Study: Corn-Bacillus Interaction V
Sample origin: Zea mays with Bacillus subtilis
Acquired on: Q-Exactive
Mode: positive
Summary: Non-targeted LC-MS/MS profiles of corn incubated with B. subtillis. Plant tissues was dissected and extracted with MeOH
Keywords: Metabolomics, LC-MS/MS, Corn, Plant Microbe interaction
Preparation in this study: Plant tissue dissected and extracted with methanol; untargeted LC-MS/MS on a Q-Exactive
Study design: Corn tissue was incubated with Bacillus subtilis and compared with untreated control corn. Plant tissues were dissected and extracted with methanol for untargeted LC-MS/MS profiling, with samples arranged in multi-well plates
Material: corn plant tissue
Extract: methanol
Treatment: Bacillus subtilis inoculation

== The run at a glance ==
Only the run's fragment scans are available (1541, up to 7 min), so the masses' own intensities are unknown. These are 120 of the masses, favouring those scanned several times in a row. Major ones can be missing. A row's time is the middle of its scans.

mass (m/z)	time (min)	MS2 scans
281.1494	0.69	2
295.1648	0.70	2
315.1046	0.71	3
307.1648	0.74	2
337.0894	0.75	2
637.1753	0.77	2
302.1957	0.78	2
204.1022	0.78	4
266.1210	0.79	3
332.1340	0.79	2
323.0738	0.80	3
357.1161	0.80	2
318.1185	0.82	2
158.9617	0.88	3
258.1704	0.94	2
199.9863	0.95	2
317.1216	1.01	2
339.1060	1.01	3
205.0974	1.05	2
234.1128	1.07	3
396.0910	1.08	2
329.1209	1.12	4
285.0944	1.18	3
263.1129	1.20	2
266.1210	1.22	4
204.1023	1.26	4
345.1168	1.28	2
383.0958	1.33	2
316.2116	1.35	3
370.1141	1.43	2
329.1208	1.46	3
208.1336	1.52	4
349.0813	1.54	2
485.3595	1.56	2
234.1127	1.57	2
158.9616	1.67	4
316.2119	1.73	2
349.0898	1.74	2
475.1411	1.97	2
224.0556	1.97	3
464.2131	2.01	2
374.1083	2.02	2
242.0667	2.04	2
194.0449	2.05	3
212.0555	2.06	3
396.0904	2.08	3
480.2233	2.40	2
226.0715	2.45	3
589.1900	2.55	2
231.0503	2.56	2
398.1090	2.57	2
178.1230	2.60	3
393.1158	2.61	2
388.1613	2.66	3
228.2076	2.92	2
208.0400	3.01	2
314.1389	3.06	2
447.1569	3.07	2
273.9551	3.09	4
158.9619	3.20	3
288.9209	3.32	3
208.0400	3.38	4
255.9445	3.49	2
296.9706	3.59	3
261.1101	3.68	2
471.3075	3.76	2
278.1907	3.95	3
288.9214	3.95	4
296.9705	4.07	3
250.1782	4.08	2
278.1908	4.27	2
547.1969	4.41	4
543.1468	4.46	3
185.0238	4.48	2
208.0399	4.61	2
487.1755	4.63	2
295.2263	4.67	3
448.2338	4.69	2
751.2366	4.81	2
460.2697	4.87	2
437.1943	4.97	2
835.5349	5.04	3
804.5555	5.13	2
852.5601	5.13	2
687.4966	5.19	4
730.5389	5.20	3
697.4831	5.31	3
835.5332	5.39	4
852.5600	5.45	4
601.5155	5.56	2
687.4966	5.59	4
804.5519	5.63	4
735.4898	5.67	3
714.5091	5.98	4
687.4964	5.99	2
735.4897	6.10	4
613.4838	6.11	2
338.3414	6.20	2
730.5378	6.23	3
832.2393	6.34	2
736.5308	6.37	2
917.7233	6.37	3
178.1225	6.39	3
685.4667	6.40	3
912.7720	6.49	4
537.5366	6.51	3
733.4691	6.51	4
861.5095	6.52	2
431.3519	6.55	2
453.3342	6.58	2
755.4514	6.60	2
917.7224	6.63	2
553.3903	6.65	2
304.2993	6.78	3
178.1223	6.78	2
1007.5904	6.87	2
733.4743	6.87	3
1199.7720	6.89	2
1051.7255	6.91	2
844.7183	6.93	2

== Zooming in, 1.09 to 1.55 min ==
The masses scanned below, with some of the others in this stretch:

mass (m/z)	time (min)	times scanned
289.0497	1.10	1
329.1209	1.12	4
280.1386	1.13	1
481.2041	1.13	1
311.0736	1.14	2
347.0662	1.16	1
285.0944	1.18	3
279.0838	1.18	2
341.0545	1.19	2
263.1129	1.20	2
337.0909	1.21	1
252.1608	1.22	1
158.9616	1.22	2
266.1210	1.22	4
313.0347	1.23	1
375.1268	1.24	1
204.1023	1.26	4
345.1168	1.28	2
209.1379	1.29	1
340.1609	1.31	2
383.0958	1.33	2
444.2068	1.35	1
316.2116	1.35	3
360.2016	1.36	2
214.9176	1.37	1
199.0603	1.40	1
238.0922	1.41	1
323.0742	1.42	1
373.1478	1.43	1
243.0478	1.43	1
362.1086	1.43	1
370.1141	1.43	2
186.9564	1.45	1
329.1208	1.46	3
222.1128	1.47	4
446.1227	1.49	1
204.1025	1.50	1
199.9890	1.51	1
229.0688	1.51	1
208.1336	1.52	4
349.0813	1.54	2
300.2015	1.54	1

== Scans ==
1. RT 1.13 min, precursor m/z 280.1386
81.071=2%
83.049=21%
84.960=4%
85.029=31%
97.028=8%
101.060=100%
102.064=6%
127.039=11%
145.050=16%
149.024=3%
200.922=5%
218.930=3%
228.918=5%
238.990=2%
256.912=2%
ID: Ion C11H22NO7+, likely [M+NH4]+ of C11H18O7; structure open.
Annotated peaks: 145.050 = C6H9O4+; 127.039 = C6H7O3+; 101.060 = C5H9O2+; 97.028 = C5H5O2+; 85.029 = C4H5O2+; 83.049 = C5H7O+

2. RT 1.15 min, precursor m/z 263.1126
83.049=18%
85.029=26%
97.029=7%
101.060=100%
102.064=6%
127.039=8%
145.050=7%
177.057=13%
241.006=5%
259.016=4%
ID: Appears at about the same time as scan 1, and together they fit one molecule, C11H18O7, as [M+NH4]+ there and [M+H]+ here. That would make the ion C11H19O7+.
Annotated peaks: 145.050 = C6H9O4+; 127.039 = C6H7O3+; 101.060 = C5H9O2+; 97.029 = C5H5O2+; 85.029 = C4H5O2+; 83.049 = C5H7O+

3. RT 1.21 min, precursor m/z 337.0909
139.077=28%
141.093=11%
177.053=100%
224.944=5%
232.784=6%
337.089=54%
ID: Ion C14H18NaO8+, likely [M+Na]+ of C14H18O8; structure open. This scan alone may not settle the call.
Annotated peaks: 337.089 = C14H18NaO8+ precursor; 177.053 = C8H10NaO3+

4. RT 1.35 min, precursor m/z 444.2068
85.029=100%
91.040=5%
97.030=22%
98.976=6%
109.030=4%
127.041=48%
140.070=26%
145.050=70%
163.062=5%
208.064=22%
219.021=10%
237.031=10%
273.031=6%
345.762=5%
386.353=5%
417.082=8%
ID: Small ions: 145.050 C6H9O4+, 85.029 C4H5O2+.

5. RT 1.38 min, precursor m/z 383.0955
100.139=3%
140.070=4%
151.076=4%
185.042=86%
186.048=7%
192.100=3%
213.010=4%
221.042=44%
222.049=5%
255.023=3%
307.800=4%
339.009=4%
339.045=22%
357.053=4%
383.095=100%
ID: Ion C15H20NaO10+, likely [M+Na]+ of C15H20O10; structure open.
Structure candidates for C15H20O10 [M+Na]+, most likely first: Benzoic acid + 1O, 2MeO, O-Hex, COc1cc(C(=O)OC2OC(CO)C(O)C(O)C2O)cc(OC)c1O: 0.07; Glucosyringic acid, COc1cc(C(=O)O)cc(OC)c1OC1OC(CO)C(O)C(O)C1O: 0.05; other: 0.88
Annotated peaks: 383.095 = C15H20NaO10+ precursor; 221.042 = C9H10NaO5+; 185.042 = C6H10NaO5+; 151.076 = C9H11O2+

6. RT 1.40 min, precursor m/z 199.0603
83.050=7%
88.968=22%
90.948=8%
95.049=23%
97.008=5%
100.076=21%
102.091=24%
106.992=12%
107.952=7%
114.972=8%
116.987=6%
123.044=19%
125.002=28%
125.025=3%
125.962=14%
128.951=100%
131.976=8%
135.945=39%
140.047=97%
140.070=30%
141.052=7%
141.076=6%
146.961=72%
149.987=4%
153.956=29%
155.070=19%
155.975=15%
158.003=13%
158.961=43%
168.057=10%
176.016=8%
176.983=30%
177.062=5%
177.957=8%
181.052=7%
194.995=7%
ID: The ion is C9H11O5+. Much of the strong signal is not assigned to this ion.

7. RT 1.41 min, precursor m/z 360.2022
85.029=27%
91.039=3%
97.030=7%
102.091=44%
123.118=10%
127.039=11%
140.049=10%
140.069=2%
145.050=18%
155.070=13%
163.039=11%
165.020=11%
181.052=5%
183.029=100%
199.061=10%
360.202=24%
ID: Best ion formula, uncertain: C17H30NO7+. This scan alone may not settle the call.
Annotated peaks: 360.202 = C17H30NO7+ precursor; 199.061 = C9H11O5+; 183.029 = C8H7O5+; 163.039 = C9H7O3+; 155.070 = C8H11O3+; 145.050 = C6H9O4+; 127.039 = C6H7O3+; 102.091 = C5H12NO+; 85.029 = C4H5O2+

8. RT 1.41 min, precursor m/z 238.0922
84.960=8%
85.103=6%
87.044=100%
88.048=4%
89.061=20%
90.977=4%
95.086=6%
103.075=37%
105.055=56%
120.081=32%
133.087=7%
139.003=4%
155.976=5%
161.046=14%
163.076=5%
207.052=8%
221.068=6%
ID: Ion C8H16NO7+, likely [M+NH4]+ of C8H12O7; structure open.
Annotated peaks: 133.087 = C6H13O3+; 105.055 = C4H9O3+; 103.075 = C5H11O2+; 95.086 = C7H11+; 89.061 = C4H9O2+; 87.044 = C4H7O2+

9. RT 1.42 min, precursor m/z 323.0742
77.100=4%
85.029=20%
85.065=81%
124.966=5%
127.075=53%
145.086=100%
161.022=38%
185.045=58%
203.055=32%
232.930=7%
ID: Precursor loses C6H10O5 to 161.022. Small ions: 145.086 C7H13O3+, 127.075 C7H11O2+, 85.065 C5H9O+.

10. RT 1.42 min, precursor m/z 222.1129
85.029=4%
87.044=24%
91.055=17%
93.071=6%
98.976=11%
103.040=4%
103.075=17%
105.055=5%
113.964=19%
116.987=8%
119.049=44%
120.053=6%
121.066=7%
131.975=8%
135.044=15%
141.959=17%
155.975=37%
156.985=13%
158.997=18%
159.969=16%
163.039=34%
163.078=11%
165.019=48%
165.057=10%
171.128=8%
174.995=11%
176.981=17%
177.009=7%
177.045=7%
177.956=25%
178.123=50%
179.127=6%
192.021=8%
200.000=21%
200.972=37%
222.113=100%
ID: The ion is C12H16NO3+.

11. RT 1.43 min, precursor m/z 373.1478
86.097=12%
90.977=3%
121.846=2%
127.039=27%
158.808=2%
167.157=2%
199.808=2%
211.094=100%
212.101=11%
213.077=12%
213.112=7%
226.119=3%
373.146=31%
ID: Precursor loses C6H10O5 to 211.094. Small ions: 127.039 C6H7O3+.

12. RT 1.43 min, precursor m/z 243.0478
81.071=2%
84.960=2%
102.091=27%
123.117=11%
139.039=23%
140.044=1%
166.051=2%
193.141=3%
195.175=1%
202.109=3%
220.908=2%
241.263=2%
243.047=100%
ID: Appears at about the same time as scan 8, and the two masses fit one molecule, C8H12O7, as [M+NH4]+ there and [M+Na]+ here. So this ion is probably C8H12NaO7+.

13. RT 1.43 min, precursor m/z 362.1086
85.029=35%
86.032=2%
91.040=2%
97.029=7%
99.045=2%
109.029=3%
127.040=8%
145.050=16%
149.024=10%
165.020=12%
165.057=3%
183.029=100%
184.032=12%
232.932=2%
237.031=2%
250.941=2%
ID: Ion C14H20NO10+, likely [M+NH4]+ of C14H16O10; structure open.
Annotated peaks: 183.029 = C8H7O5+; 149.024 = C8H5O3+; 145.050 = C6H9O4+; 97.029 = C5H5O2+; 85.029 = C4H5O2+

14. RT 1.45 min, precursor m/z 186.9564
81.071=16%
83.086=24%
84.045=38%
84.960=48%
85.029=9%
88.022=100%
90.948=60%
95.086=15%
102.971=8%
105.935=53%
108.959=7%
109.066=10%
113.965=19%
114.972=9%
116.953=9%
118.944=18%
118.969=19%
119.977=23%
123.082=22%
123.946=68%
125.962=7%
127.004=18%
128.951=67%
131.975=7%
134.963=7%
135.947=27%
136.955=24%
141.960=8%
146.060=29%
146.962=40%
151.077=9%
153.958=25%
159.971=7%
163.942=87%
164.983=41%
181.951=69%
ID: Reads as inorganic or metal-containing ion.

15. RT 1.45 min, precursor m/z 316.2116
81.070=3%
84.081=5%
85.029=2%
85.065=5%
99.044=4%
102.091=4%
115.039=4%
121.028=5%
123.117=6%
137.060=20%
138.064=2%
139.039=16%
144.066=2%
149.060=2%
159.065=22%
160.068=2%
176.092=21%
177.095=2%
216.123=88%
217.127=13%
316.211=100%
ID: Tentatively COC(=O)CCC(=O)OCCN1C(C)(C)CC(O)CC1(C)C (C16H29NO5, [M+H]+).
Structure candidates for C16H29NO5 [M+H]+, most likely first: COC(=O)CCC(=O)OCCN1C(C)(C)CC(O)CC1(C)C: 0.63; C=C(CC(=O)OC)OOCCN1C(C)(C)CC(O)CC1(C)C: 0.06; COC(=O)CCC(=O)OCCN1C(C)(C)CCC(O)C1(C)C: 0.03; other: 0.28
Annotated peaks: 316.211 = C16H30NO5+ precursor; 216.123 = C10H18NO4+; 176.092 = C7H14NO4+; 159.065 = C7H11O4+; 139.039 = C7H7O3+; 137.060 = C8H9O2+; 123.117 = C9H15+; 121.028 = C7H5O2+; 115.039 = C5H7O3+; 102.091 = C5H12NO+; 99.044 = C5H7O2+; 85.065 = C5H9O+; 84.081 = C5H10N+

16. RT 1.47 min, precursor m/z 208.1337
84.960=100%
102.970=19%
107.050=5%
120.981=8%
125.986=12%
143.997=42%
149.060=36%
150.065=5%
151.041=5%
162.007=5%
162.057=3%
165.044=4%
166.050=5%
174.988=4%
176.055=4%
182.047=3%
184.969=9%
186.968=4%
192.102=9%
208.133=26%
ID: Best ion formula, uncertain: C12H18NO2+. Much of the strong signal is not assigned to this ion.

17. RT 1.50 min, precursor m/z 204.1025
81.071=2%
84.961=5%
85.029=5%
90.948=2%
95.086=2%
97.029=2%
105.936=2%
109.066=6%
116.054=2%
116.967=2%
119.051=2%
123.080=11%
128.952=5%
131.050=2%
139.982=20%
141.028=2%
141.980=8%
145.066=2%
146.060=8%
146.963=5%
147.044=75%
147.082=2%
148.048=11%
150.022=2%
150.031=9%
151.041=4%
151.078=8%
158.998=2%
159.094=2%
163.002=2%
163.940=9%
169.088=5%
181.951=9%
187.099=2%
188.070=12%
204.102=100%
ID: Ion C12H14NO2+, likely [M+H]+ of C12H13NO2; structure open.
Structure candidates, most likely first: N-cyclopropyl-3-(4-hydroxyphenyl)prop-2-enamide, O=C(C=Cc1ccc(O)cc1)NC1CC1 as [M+H]+: 0.46; 3-(4-hydroxyphenyl)-N-prop-2-enylprop-2-enamide, C=CCNC(=O)C=Cc1ccc(O)cc1 as [M+H]+: 0.04; 3-(4-hydroxyphenyl)-N-[(2R)-2-hydroxypropyl]prop-2-enamide, CC(O)CNC(=O)C=Cc1ccc(O)cc1 as [M+H-H2O]+: 0.04; other: 0.46
Annotated peaks: 204.102 = C12H14NO2+ precursor; 188.070 = C11H10NO2+ loss of CH4; 147.044 = C9H7O2+ loss of C3H7N; 146.060 = C9H8NO+ loss of C3H6O; 123.080 = C8H11O+ loss of C4H3NO; 85.029 = C4H5O2+

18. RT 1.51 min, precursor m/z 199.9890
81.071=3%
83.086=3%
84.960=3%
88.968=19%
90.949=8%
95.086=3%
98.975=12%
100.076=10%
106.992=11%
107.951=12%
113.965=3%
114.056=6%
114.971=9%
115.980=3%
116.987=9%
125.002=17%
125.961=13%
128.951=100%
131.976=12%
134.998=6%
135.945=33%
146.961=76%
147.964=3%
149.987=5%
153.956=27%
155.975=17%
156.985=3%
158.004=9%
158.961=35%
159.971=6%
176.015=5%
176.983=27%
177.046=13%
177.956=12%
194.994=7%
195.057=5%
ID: Reads as inorganic or metal-containing ion.

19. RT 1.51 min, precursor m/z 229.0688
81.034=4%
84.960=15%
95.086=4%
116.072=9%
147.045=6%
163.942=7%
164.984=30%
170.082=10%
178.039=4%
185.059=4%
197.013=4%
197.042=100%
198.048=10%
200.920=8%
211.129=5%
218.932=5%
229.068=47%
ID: Best ion formula, uncertain: C8H14NaO6+. This spectrum alone may not be enough to confirm it.
Annotated peaks: 229.068 = C8H14NaO6+ precursor; 197.042 = C7H10NaO5+ loss of CH4O

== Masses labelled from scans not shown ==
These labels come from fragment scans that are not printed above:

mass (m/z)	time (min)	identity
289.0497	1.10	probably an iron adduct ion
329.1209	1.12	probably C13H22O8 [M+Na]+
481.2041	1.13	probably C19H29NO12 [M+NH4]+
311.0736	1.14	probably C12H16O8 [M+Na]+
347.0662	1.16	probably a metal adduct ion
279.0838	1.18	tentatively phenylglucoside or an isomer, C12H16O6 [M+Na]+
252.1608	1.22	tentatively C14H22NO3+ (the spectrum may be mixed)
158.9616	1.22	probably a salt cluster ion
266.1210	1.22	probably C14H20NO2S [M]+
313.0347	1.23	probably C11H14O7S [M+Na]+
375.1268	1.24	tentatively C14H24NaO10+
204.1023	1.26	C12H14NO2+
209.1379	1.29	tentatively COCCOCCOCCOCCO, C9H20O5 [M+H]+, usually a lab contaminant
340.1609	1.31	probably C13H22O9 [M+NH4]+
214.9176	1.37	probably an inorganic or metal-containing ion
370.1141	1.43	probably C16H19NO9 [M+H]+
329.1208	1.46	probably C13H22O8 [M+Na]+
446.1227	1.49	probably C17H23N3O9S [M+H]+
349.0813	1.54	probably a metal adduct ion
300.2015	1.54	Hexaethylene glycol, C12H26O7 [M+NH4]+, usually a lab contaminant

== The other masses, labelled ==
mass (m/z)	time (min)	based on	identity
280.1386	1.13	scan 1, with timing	probably [M+NH4]+ of the molecule that gives 263.1129 (C11H18O7)
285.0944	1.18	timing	probably [M+Na]+ of the molecule that gives 263.1129 (C11H18O7)
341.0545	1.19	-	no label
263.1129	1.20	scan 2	probably C11H18O7 [M+H]+
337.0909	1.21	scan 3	probably C14H18O8 [M+Na]+
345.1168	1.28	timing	probably [M+Na]+ of the molecule that gives 340.1609 (C13H22O9)
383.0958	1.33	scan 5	probably C15H20O10 [M+Na]+
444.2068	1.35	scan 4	no label
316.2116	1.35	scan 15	tentatively COC(=O)CCC(=O)OCCN1C(C)(C)CC(O)CC1(C)C, C16H29NO5 [M+H]+, usually a lab contaminant
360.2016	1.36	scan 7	tentatively C17H30NO7+
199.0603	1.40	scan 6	probably C9H11O5+ (the spectrum may be mixed)
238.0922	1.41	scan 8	probably C8H12O7 [M+NH4]+
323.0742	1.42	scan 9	no label
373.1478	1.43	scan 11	no label
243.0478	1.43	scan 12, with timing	probably [M+Na]+ of the molecule that gives 238.0922 (C8H12O7)
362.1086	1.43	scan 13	probably C14H16O10 [M+NH4]+
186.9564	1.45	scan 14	probably an inorganic or metal-containing ion
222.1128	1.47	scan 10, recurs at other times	probably C12H16NO3+ (perhaps background, or a peak's tail)
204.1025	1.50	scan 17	probably C12H13NO2 [M+H]+
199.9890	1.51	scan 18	probably an inorganic or metal-containing ion
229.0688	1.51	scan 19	tentatively C8H14NaO6+
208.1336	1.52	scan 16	tentatively C12H18NO2+ (the spectrum may be mixed)

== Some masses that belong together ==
- At 1.20 min, 3 masses probably come from one molecule, C11H18O7: 263.1129 [M+H]+, 285.0944 [M+Na]+ and 280.1386 [M+NH4]+.
- At 1.31 min, 2 masses probably come from one molecule, C13H22O9: 340.1609 [M+NH4]+ and 345.1168 [M+Na]+.
- At 1.41 min, 2 masses probably come from one molecule, C8H12O7: 238.0922 [M+NH4]+ and 243.0478 [M+Na]+.